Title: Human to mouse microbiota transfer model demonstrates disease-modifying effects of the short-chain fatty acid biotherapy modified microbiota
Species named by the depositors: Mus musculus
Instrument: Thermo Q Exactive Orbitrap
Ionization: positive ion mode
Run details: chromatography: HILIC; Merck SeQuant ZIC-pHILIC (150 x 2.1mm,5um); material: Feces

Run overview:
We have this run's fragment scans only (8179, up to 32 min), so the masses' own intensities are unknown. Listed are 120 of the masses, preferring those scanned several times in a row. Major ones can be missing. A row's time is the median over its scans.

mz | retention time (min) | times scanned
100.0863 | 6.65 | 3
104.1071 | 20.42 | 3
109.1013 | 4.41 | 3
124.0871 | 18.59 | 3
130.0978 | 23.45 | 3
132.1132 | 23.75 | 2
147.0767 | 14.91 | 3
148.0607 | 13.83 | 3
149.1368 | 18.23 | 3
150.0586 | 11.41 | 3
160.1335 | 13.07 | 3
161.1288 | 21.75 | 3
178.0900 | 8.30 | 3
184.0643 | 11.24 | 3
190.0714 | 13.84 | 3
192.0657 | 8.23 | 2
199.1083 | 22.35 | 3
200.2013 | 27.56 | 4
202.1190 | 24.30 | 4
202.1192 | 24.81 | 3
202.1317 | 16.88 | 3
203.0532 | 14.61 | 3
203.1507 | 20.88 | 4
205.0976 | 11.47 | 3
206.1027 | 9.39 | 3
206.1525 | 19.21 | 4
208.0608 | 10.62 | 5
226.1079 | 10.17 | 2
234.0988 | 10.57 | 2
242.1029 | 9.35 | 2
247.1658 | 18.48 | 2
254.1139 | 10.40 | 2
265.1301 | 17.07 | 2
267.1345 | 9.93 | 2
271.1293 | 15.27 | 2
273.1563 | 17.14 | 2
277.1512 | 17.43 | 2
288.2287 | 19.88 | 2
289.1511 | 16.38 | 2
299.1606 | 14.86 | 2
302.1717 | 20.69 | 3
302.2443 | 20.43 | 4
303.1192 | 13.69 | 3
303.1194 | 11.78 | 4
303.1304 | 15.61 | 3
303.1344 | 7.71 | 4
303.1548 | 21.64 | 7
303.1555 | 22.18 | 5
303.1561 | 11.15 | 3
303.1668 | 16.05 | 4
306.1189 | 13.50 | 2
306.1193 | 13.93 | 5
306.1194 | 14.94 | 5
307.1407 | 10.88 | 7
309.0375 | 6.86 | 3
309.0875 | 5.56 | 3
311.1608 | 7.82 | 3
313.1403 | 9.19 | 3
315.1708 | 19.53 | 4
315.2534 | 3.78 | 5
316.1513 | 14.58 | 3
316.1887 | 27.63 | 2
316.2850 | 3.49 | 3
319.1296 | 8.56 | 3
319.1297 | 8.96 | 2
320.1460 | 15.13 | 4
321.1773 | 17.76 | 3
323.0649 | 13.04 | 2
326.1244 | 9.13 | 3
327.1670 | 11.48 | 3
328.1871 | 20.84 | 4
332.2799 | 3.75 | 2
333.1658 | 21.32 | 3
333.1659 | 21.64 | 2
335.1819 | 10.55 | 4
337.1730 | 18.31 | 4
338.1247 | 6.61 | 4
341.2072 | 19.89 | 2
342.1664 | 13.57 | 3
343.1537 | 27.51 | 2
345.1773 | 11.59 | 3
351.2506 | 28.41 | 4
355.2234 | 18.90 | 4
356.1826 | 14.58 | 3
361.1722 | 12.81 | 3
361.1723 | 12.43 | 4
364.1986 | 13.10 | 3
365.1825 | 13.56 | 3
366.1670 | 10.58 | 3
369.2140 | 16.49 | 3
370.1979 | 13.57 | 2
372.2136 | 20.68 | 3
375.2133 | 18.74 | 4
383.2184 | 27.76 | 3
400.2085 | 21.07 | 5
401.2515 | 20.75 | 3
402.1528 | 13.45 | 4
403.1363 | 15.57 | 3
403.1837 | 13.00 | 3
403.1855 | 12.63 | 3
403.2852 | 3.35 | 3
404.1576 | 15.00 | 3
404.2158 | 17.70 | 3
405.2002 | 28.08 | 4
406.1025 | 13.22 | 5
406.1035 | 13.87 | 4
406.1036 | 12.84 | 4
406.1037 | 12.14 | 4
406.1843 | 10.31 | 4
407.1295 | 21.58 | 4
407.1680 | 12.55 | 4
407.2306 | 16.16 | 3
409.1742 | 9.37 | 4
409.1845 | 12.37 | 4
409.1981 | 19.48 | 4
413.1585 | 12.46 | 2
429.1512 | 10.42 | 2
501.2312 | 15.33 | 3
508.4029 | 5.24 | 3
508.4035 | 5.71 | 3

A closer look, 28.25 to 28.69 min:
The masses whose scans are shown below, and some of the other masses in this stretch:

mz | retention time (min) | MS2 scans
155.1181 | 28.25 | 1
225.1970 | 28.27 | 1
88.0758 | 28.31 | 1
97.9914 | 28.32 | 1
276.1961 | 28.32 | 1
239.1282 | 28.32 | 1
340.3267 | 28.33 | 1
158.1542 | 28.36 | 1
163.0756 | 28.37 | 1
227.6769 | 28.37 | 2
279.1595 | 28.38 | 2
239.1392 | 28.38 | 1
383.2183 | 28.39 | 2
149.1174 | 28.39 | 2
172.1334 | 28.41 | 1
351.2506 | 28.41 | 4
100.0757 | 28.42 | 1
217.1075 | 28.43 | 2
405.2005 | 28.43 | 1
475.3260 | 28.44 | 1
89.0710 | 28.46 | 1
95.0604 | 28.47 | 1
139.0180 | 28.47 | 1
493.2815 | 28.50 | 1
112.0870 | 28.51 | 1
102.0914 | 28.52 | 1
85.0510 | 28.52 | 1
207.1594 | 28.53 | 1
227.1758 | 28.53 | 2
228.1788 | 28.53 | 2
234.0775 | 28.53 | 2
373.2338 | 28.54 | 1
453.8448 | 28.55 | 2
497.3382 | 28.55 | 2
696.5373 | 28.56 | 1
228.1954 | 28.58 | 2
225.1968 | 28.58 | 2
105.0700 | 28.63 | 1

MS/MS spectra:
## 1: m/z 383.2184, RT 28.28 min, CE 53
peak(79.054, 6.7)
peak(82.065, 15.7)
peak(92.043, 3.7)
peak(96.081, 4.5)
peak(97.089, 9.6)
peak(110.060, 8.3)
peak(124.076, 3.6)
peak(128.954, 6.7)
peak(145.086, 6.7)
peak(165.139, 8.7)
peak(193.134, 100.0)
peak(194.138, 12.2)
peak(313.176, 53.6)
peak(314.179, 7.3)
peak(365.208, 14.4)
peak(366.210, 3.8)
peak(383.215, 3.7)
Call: Best ion formula, uncertain: C19H31N2O6+. This ion alone may not settle the call. (p = 0.79).
Peaks:
- m/z 79.054 C6H7+
- m/z 82.065 C5H8N+
- m/z 96.081 C6H10N+
- m/z 110.060 C6H8NO+
- m/z 145.086 C7H13O3+
- m/z 165.139 C10H17N2+
- m/z 193.134 C11H17N2O+
- m/z 313.176 C15H25N2O5+ loss of C4H6O
- m/z 365.208 C19H29N2O5+ loss of H2O
- m/z 383.215 precursor

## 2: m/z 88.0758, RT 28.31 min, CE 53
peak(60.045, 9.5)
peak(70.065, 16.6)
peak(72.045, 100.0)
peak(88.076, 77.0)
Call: Best ion formula, uncertain: C4H10NO+. May be an in-source fragment. (p = 0.59).
Peaks:
- m/z 60.045 C2H6NO+ loss of C2H4
- m/z 70.065 C4H8N+ loss of H2O
- m/z 72.045 C3H6NO+ loss of CH4
- m/z 88.076 precursor

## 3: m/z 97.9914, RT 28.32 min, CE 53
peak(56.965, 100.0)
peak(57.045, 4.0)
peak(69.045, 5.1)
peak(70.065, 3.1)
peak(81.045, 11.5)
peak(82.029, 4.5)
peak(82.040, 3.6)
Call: Formula: undetermined. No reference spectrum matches.

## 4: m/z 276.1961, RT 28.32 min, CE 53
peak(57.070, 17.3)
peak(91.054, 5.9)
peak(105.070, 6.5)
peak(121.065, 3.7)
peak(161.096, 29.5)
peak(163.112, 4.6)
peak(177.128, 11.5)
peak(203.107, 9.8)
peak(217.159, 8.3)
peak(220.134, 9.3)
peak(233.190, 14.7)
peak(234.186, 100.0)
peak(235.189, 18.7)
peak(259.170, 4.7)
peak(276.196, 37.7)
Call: Best ion formula, uncertain: C17H26NO2+. (p = 0.85).
Peaks:
- m/z 57.070 C4H9+
- m/z 91.054 C7H7+
- m/z 105.070 C8H9+
- m/z 161.096 C11H13O+
- m/z 163.112 C11H15O+
- m/z 177.128 C12H17O+ loss of C5H9NO
- m/z 203.107 C13H15O2+ loss of C4H11N
- m/z 217.159 C15H21O+ loss of C2H5NO
- m/z 220.134 C13H18NO2+ loss of C4H8
- m/z 233.190 C16H25O+ loss of HNCO
- m/z 234.186 C15H24NO+ loss of C2H2O
- m/z 259.170 C17H23O2+ loss of NH3
- m/z 276.196 precursor

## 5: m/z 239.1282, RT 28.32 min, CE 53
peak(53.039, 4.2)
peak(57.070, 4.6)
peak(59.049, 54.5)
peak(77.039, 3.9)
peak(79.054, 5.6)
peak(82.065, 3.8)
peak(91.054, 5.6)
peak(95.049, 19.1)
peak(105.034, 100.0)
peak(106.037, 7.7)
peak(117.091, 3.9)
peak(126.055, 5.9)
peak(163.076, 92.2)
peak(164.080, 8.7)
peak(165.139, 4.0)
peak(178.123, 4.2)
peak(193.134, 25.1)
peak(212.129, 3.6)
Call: Ion C13H19O4+, likely [M+H]+ of C13H18O4; structure open. (p = 0.94).
Peaks:
- m/z 53.039 C4H5+
- m/z 57.070 C4H9+
- m/z 59.049 C3H7O+
- m/z 79.054 C6H7+
- m/z 91.054 C7H7+
- m/z 95.049 C6H7O+
- m/z 105.034 C7H5O+
- m/z 163.076 C10H11O2+ loss of C3H8O2
Candidates for C13H18O4 [M+H]+, with the chance of each:
- 2-[2-(2-methoxyethoxy)ethoxy]-1-phenylethanone, COCCOCCOCC(=O)c1ccccc1 (14%)
- 1-(2-hydroxypropoxy)propan-2-yl benzoate, CC(O)COCC(C)OC(=O)c1ccccc1 (9%)
- something else (77%)

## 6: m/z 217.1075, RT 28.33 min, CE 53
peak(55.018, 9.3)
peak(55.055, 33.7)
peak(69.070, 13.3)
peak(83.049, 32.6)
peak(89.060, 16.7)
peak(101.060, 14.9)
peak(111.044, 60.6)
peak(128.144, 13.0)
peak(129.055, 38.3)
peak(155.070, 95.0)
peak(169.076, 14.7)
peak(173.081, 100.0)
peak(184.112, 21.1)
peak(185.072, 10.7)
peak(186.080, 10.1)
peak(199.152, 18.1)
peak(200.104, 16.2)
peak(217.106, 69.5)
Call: Best ion formula, uncertain: C10H17O5+. (p = 0.80).
Peaks:
- m/z 55.018 C3H3O+
- m/z 55.055 C4H7+
- m/z 69.070 C5H9+
- m/z 83.049 C5H7O+
- m/z 89.060 C4H9O2+
- m/z 101.060 C5H9O2+
- m/z 111.044 C6H7O2+
- m/z 129.055 C6H9O3+ loss of C4H8O2
- m/z 155.070 C8H11O3+ loss of C2H6O2
- m/z 173.081 C8H13O4+ loss of C2H4O
- m/z 217.106 precursor

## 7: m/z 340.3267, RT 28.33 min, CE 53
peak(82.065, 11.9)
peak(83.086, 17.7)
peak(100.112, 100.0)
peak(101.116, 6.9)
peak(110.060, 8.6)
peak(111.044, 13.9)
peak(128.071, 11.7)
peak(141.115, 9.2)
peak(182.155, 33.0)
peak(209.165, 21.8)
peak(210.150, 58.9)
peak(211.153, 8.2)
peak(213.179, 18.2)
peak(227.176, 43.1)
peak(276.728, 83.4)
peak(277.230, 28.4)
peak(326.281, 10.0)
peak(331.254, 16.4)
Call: Low-mass fragments fit 128.071 C6H10NO2+, 111.044 C6H7O2+, 110.060 C6H8NO+, 100.112 C6H14N+, 83.086 C6H11+, 82.065 C5H8N+. Formula: undetermined. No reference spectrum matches.

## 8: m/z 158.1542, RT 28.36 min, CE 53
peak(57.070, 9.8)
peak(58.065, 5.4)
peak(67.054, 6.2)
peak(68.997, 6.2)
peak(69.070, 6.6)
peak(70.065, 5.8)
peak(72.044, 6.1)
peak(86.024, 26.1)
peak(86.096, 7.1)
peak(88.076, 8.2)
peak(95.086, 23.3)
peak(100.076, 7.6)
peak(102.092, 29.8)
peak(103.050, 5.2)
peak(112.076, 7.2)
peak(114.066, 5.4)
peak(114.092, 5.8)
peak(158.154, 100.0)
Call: Ion formula C9H20NO+; adduct and structure open. (p = 0.91).
Peaks:
- m/z 57.070 C4H9+
- m/z 58.065 C3H8N+
- m/z 67.054 C5H7+
- m/z 69.070 C5H9+ loss of C4H11NO
- m/z 70.065 C4H8N+ loss of C5H12O
- m/z 72.044 C3H6NO+ loss of C6H14
- m/z 86.096 C5H12N+ loss of C4H8O
- m/z 88.076 C4H10NO+ loss of C5H10
- m/z 95.086 C7H11+
- m/z 100.076 C5H10NO+ loss of C4H10
- m/z 102.092 C5H12NO+ loss of C4H8
- m/z 114.092 C6H12NO+ loss of C3H8
- m/z 158.154 precursor

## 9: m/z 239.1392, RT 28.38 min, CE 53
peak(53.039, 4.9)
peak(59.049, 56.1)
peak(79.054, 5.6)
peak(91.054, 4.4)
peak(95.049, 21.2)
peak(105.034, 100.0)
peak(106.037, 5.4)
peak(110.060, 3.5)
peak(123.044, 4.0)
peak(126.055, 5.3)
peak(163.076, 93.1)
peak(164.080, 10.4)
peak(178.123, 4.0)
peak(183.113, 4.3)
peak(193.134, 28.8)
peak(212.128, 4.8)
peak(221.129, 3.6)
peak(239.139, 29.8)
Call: Ion formula C12H19N2O3+; adduct and structure open. (p = 0.99).
Peaks:
- m/z 53.039 C4H5+
- m/z 59.049 C3H7O+
- m/z 79.054 C6H7+
- m/z 91.054 C7H7+
- m/z 95.049 C6H7O+
- m/z 105.034 C7H5O+
- m/z 123.044 C7H7O2+
- m/z 126.055 C6H8NO2+
- m/z 163.076 C10H11O2+ loss of C2H8N2O
- m/z 183.113 C9H15N2O2+ loss of C3H4O
- m/z 193.134 C11H17N2O+ loss of CH2O2
- m/z 212.128 C11H18NO3+ loss of HCN
- m/z 239.139 precursor

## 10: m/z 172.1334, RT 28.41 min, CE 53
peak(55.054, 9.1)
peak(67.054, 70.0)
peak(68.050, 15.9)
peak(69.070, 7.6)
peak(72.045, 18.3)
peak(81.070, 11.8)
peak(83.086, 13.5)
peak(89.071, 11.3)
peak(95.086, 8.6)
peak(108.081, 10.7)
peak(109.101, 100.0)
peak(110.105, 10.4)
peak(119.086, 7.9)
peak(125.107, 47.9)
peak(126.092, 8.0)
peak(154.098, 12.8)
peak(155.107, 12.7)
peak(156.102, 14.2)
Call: Ion formula C9H18NO2+; adduct and structure open. (p = 0.99).
Peaks:
- m/z 55.054 C4H7+
- m/z 67.054 C5H7+
- m/z 68.050 C4H6N+
- m/z 69.070 C5H9+
- m/z 72.045 C3H6NO+
- m/z 81.070 C6H9+ loss of C3H9NO2
- m/z 83.086 C6H11+ loss of C3H7NO2
- m/z 95.086 C7H11+ loss of C2H7NO2
- m/z 108.081 C7H10N+
- m/z 109.101 C8H13+ loss of CH5NO2
- m/z 119.086 C9H11+ loss of 2 H2O + NH3
- m/z 126.092 C7H12NO+ loss of C2H6O
- m/z 155.107 C9H15O2+ loss of NH3
- m/z 156.102 C8H14NO2+ loss of CH4

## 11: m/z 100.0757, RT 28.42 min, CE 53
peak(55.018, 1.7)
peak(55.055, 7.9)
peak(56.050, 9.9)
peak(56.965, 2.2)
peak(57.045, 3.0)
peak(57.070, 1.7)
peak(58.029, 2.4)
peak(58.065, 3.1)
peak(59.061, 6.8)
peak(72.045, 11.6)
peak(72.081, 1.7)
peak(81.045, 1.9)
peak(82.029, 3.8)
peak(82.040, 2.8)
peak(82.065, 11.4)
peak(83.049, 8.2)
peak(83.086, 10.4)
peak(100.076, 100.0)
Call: Ion C5H10NO+, likely [M+H]+ of C5H9NO; structure open. (p = 0.71).
Peaks:
- m/z 55.018 C3H3O+ loss of C2H7N
- m/z 55.055 C4H7+ loss of CH3NO
- m/z 56.050 C3H6N+ loss of C2H4O
- m/z 57.070 C4H9+ loss of HNCO
- m/z 58.029 C2H4NO+ loss of C3H6
- m/z 58.065 C3H8N+ loss of C2H2O
- m/z 72.045 C3H6NO+ loss of C2H4
- m/z 72.081 C4H10N+ loss of CO
- m/z 82.065 C5H8N+ loss of H2O
- m/z 83.049 C5H7O+ loss of NH3
- m/z 100.076 precursor

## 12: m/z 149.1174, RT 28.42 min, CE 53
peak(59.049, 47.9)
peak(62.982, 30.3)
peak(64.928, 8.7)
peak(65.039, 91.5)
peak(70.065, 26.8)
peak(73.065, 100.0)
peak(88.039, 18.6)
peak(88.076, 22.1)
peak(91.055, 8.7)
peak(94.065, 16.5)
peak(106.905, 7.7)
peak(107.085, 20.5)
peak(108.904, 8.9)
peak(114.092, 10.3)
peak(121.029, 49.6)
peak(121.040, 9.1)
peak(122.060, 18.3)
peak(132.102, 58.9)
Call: Low-mass fragments fit 88.076 C4H10NO+, 73.065 C4H9O+, 70.065 C4H8N+, 59.049 C3H7O+. Possible markers: 70.065 (proline immonium). Formula: undetermined. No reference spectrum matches.

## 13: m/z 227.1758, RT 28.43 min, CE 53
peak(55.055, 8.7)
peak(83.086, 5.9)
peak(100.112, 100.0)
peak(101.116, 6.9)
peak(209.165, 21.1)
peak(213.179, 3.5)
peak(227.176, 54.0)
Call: Ion formula C12H23N2O2+; adduct and structure open. (p = 1.00).
Peaks:
- m/z 55.055 C4H7+
- m/z 83.086 C6H11+
- m/z 100.112 C6H14N+
- m/z 209.165 C12H21N2O+ loss of H2O
- m/z 227.176 precursor

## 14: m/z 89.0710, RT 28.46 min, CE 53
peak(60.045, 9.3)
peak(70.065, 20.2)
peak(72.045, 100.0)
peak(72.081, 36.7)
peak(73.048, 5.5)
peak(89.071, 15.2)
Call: Ion C3H9N2O+, likely [M+H]+ of C3H8N2O; structure open. (p = 1.00).
Peaks:
- m/z 60.045 C2H6NO+ loss of CH3N
- m/z 72.045 C3H6NO+ loss of NH3
- m/z 89.071 precursor
Candidates for C3H8N2O [M+H]+, with the chance of each:
- beta-alaninamide, NCCC(N)=O (20%)
- something else (80%)

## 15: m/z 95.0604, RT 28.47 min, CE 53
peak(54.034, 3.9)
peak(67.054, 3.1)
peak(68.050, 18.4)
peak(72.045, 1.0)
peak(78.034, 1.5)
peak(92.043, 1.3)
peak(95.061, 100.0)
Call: Ion formula C5H7N2+; adduct and structure open. (p = 1.00).
Peaks:
- m/z 54.034 C3H4N+ loss of C2H3N
- m/z 68.050 C4H6N+ loss of HCN
- m/z 78.034 C5H4N+ loss of NH3
- m/z 95.061 precursor

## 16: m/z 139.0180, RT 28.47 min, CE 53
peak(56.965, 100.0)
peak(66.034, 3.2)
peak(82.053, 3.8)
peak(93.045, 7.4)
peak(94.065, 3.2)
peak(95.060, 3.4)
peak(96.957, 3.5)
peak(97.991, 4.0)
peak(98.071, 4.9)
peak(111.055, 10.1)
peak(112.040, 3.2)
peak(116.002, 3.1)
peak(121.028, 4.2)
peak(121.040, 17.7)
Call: Formula: undetermined. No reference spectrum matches.

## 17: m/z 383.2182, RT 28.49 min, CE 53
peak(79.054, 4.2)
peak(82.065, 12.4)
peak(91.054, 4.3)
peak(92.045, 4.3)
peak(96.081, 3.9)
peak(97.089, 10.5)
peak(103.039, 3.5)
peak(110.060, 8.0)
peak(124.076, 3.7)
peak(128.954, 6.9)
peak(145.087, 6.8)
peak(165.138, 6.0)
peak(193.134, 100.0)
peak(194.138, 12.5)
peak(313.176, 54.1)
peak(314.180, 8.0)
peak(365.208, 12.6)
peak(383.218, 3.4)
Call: Level 4: C19H30N2O6 | [M+H]+.
Peaks:
- m/z 79.054 C6H7+
- m/z 82.065 C5H8N+
- m/z 91.054 C7H7+
- m/z 110.060 C6H8NO+
- m/z 145.087 C7H13O3+
- m/z 165.138 C10H17N2+
- m/z 193.134 C11H17N2O+
- m/z 313.176 C15H25N2O5+ loss of C4H6O
- m/z 365.208 C19H29N2O5+ loss of H2O
- m/z 383.218 precursor

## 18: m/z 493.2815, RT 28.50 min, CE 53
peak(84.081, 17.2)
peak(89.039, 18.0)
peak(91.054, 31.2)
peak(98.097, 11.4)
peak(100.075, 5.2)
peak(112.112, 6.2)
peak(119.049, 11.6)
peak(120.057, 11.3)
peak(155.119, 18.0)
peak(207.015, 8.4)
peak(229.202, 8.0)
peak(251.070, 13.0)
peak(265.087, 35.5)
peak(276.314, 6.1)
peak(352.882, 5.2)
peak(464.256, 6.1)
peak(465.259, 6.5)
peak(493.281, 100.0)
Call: Low-mass fragments fit 155.119 C8H15N2O+, 112.112 C7H14N+, 98.097 C6H12N+, 91.054 C7H7+, 89.039 C7H5+, 84.081 C5H10N+. Possible markers: 91.054 (benzyl or tropylium), 84.081 (lysine or pipecolate immonium). Formula: undetermined. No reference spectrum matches.

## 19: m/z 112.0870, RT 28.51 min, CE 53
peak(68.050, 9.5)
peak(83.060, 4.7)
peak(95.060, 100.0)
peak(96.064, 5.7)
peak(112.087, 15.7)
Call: Ion formula C5H10N3+; adduct and structure open. (p = 1.00). Class: Organonitrogen compounds.
Peaks:
- m/z 68.050 C4H6N+ loss of CH4N2
- m/z 83.060 C4H7N2+ loss of CH3N
- m/z 95.060 C5H7N2+ loss of NH3
- m/z 112.087 precursor

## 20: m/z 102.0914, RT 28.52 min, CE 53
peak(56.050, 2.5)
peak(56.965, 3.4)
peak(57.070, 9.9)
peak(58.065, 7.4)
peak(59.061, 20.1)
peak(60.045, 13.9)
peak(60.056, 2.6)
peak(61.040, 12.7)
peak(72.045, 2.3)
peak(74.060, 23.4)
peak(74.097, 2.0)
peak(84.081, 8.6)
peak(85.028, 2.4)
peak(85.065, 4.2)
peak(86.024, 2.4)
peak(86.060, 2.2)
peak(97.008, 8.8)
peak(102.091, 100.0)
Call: Ion formula C5H12NO+; adduct and structure open. (p = 1.00).
Peaks:
- m/z 56.050 C3H6N+ loss of C2H6O
- m/z 57.070 C4H9+ loss of CH3NO
- m/z 58.065 C3H8N+ loss of C2H4O
- m/z 60.045 C2H6NO+ loss of C3H6
- m/z 72.045 C3H6NO+ loss of C2H6
- m/z 74.060 C3H8NO+ loss of C2H4
- m/z 74.097 C4H12N+ loss of CO
- m/z 84.081 C5H10N+ loss of H2O
- m/z 85.065 C5H9O+ loss of NH3
- m/z 86.060 C4H8NO+ loss of CH4
- m/z 102.091 precursor

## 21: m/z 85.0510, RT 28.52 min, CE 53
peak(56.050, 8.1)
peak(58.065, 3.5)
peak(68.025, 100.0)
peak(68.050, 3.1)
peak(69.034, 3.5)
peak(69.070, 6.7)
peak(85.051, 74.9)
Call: Ion C2H5N4+, likely [M+H]+ of C2H4N4; structure open. (p = 1.00).
Candidates for C2H4N4 [M+H]+, with the chance of each:
- Cyanoguanidine, N#CNC(=N)N (22%)
- 4-imino-1H-diazet-3-amine, N=C1NN=C1N (5%)
- 1,3-diazete-2,4-diamine, NC1=NC(N)=N1 (3%)
- something else (70%)

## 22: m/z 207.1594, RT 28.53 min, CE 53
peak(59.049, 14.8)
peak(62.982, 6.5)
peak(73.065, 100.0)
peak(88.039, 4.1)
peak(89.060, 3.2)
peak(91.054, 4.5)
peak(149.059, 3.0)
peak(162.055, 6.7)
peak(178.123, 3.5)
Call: Ion C10H23O4+, likely [M+H]+ of C10H22O4; structure open. (p = 0.95). Class: Organooxygen compounds.
Peaks:
- m/z 59.049 C3H7O+
- m/z 73.065 C4H9O+
- m/z 91.054 C7H7+
Candidates for C10H22O4 [M+H]+, with the chance of each:
- COCC(C)OCC(C)OCC(C)O (25%)
- 2-[2-(2-methoxypropoxy)propoxy]propan-1-ol, COC(C)COC(C)COC(C)CO (4%)
- something else (71%)

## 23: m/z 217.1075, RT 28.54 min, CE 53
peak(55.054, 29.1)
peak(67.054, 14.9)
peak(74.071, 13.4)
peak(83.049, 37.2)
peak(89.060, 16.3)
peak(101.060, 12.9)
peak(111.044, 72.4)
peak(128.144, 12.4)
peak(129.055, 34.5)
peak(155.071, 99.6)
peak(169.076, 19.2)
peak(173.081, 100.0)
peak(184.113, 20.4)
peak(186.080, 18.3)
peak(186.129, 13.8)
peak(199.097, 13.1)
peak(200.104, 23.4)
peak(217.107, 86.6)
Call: Best ion formula, uncertain: C10H17O5+. (p = 0.83).
Peaks:
- m/z 55.054 C4H7+
- m/z 67.054 C5H7+
- m/z 83.049 C5H7O+
- m/z 89.060 C4H9O2+
- m/z 101.060 C5H9O2+
- m/z 111.044 C6H7O2+
- m/z 129.055 C6H9O3+ loss of C4H8O2
- m/z 155.071 C8H11O3+ loss of C2H6O2
- m/z 173.081 C8H13O4+ loss of C2H4O
- m/z 199.097 C10H15O4+ loss of H2O
- m/z 217.107 precursor
Candidates, with the chance of each:
- Lactone G (AA-DEG), O=C1CCCCC(=O)OCCOCCO1 as [M+H]+ (8%)
- bis(2-hydroxyethyl) hexanedioate, O=C(CCCCC(=O)OCCO)OCCO as [M+H-H2O]+ (4%)
- something else (88%)

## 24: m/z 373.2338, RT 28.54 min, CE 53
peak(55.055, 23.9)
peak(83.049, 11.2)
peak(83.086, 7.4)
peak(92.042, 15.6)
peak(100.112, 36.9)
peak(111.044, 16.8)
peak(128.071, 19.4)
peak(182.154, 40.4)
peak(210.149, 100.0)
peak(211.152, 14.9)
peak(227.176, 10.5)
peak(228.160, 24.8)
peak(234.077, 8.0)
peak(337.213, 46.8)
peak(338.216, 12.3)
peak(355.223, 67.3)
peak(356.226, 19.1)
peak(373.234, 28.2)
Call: Ion C18H33N2O6+, likely [M+H]+ of C18H32N2O6; structure open. (p = 0.98).
Peaks:
- m/z 55.055 C4H7+
- m/z 83.049 C5H7O+
- m/z 83.086 C6H11+
- m/z 100.112 C6H14N+
- m/z 111.044 C6H7O2+
- m/z 128.071 C6H10NO2+
- m/z 182.154 C11H20NO+
- m/z 210.149 C12H20NO2+
- m/z 227.176 C12H23N2O2+
- m/z 228.160 C12H22NO3+
- m/z 337.213 C18H29N2O4+ loss of 2 H2O
- m/z 355.223 C18H31N2O5+ loss of H2O
- m/z 373.234 precursor
Candidates for C18H32N2O6 [M+H]+, with the chance of each:
- O=C(O)CCCCC(=O)NCCCCCCNC(=O)CCCCC(=O)O (61%)
- something else (39%)

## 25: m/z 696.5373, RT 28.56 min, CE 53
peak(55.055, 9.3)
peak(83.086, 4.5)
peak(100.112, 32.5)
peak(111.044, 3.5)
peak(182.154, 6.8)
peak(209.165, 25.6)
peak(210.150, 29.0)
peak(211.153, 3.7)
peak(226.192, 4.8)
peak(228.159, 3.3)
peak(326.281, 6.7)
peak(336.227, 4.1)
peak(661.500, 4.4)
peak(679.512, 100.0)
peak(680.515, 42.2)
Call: [M+NH4]+ of C36H66N6O6; a weak lead is O=C1CCCCC(=O)NCCCCCCNC(=O)CCCCC(=O)NCCCCCCNC(=O)CCCCC(=O)NCCCCCCN1 or something close to it. (p = 0.51).
Peaks:
- m/z 55.055 C4H7+
- m/z 83.086 C6H11+
- m/z 100.112 C6H14N+
- m/z 182.154 C11H20NO+
- m/z 209.165 C12H21N2O+
- m/z 210.150 C12H20NO2+
- m/z 226.192 C12H24N3O+
- m/z 326.281 C18H36N3O2+
- m/z 661.500 C36H65N6O5+ loss of H2O + NH3
- m/z 679.512 C36H67N6O6+ loss of NH3
Candidates for C36H66N6O6 [M+NH4]+, with the chance of each:
- O=C1CCCCC(=O)NCCCCCCNC(=O)CCCCC(=O)NCCCCCCNC(=O)CCCCC(=O)NCCCCCCN1 (42%)
- something else (58%)

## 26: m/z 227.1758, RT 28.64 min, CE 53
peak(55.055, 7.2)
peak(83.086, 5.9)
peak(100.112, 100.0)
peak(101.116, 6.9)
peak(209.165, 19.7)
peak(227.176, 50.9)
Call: Ion formula C12H23N2O2+; adduct and structure open. (p = 1.00).
Peaks:
- m/z 55.055 C4H7+
- m/z 83.086 C6H11+
- m/z 100.112 C6H14N+
- m/z 209.165 C12H21N2O+ loss of H2O
- m/z 227.176 precursor

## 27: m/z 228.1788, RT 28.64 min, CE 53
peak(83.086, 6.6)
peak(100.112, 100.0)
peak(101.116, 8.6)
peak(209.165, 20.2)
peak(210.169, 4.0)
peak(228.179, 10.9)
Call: Tentatively 1,8-diazacyclotetradecane-2,7-dione, O=C1CCCCC(=O)NCCCCCCN1 (C12H22N2O2, [M+H]+). The selected precursor is its M+1 isotope peak. (p = 0.59)

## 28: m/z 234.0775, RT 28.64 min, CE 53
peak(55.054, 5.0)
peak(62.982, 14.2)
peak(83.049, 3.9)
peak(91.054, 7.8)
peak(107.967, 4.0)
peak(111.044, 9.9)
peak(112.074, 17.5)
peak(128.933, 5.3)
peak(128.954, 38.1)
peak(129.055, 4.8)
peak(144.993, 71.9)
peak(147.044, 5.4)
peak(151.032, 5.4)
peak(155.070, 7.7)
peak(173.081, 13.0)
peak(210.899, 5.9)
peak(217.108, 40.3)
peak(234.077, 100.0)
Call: Best ion formula, uncertain: C7H17NNaO4S+.

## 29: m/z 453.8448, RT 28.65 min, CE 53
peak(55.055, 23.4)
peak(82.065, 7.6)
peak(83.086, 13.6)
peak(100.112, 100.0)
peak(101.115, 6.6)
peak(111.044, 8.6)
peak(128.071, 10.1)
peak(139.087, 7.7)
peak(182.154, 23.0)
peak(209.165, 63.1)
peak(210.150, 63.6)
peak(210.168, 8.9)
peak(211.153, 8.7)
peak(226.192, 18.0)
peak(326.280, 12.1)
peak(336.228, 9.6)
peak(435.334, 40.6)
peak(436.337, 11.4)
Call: Low-mass fragments fit 139.087 C7H11N2O+, 128.071 C6H10NO2+, 111.044 C6H7O2+, 100.112 C6H14N+, 83.086 C6H11+, 82.065 C5H8N+, 55.055 C4H7+. Formula: undetermined. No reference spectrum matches. The spectrum may be mixed.

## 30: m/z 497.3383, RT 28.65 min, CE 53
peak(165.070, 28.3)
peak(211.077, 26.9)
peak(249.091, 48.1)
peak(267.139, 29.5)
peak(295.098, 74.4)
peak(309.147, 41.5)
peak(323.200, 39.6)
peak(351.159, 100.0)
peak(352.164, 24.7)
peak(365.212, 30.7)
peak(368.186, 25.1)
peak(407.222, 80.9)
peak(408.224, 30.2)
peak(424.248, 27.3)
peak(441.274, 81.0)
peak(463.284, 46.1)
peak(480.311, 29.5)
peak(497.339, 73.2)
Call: Losses from the precursor: NH3 to 480.311. Tentative formulas, best first: C30H45N2O4+, score 0.66. If right, neutral C30H44N2O4, [M+H]+. Under C30H45N2O4+: fragment formulas: 480.311 C30H42NO4+, 441.274 C26H37N2O4+, 424.248 C26H34NO4+, 368.186 C22H26NO4+, 365.212 C24H29O3+, 323.200 C22H27O2+, 267.139 C18H19O2+, 249.091 C17H13O2+, 165.070 C13H9+. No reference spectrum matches.

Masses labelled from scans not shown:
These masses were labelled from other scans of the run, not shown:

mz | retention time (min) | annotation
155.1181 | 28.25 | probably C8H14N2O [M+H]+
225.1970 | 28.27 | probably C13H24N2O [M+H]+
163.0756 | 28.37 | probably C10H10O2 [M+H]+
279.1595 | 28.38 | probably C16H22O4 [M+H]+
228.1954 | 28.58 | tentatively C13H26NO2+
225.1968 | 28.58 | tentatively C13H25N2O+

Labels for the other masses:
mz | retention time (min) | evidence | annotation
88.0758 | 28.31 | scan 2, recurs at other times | tentatively C4H10NO+ (perhaps background, or a peak's tail)
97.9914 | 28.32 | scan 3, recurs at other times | unassigned (perhaps background, or a peak's tail)
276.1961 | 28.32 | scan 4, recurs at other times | tentatively C17H26NO2+ (perhaps background, or a peak's tail)
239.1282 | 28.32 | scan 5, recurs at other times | probably C13H18O4 [M+H]+ (perhaps background, or a peak's tail)
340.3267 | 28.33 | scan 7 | unassigned
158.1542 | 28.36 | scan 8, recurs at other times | C9H20NO+ (perhaps background, or a peak's tail)
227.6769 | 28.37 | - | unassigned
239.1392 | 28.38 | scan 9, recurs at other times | C12H19N2O3+ (perhaps background, or a peak's tail)
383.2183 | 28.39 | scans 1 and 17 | probably C19H30N2O6 [M+H]+
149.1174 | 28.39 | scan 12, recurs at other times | unassigned (perhaps background, or a peak's tail)
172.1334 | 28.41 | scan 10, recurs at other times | C9H18NO2+ (perhaps background, or a peak's tail)
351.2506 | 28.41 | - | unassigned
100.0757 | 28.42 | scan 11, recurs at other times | probably C5H9NO [M+H]+ (perhaps background, or a peak's tail)
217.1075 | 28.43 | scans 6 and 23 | tentatively C10H17O5+
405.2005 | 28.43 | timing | probably [M+Na]+ of the molecule that gives 383.2183 (C19H30N2O6)
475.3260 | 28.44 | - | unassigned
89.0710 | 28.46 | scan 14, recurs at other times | probably C3H8N2O [M+H]+ (perhaps background, or a peak's tail)
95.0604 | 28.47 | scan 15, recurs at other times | C5H7N2+ (perhaps background, or a peak's tail)
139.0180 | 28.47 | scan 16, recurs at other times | unassigned (perhaps background, or a peak's tail)
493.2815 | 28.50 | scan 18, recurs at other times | unassigned (perhaps background, or a peak's tail)
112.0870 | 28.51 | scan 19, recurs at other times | C5H10N3+ (perhaps background, or a peak's tail)
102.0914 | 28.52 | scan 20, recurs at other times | C5H12NO+ (perhaps background, or a peak's tail)
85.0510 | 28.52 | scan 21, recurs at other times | probably C2H4N4 [M+H]+ (perhaps background, or a peak's tail)
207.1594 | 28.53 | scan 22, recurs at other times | probably C10H22O4 [M+H]+ (perhaps background, or a peak's tail)
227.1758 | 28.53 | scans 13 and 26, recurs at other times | C12H23N2O2+ (perhaps background, or a peak's tail)
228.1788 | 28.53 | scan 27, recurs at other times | perhaps an isotope peak of C12H23N2O2+ (perhaps background, or a peak's tail)
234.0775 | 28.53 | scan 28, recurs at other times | tentatively C7H17NNaO4S+ (perhaps background, or a peak's tail)
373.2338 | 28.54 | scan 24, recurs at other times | probably C18H32N2O6 [M+H]+ (perhaps background, or a peak's tail)
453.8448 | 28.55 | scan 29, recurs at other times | unassigned (perhaps background, or a peak's tail)
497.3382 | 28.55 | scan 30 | unassigned
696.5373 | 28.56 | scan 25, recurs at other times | tentatively O=C1CCCCC(=O)NCCCCCCNC(=O)CCCCC(=O)NCCCCCCNC(=O)CCCCC(=O)NCCCCCCN1 or an isomer, C36H66N6O6 [M+NH4]+, usually a lab contaminant (perhaps background, or a peak's tail)
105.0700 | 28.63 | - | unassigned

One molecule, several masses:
- At 28.39 min, 2 masses probably come from one molecule, C19H30N2O6: 383.2183 [M+H]+ and 405.2005 [M+Na]+.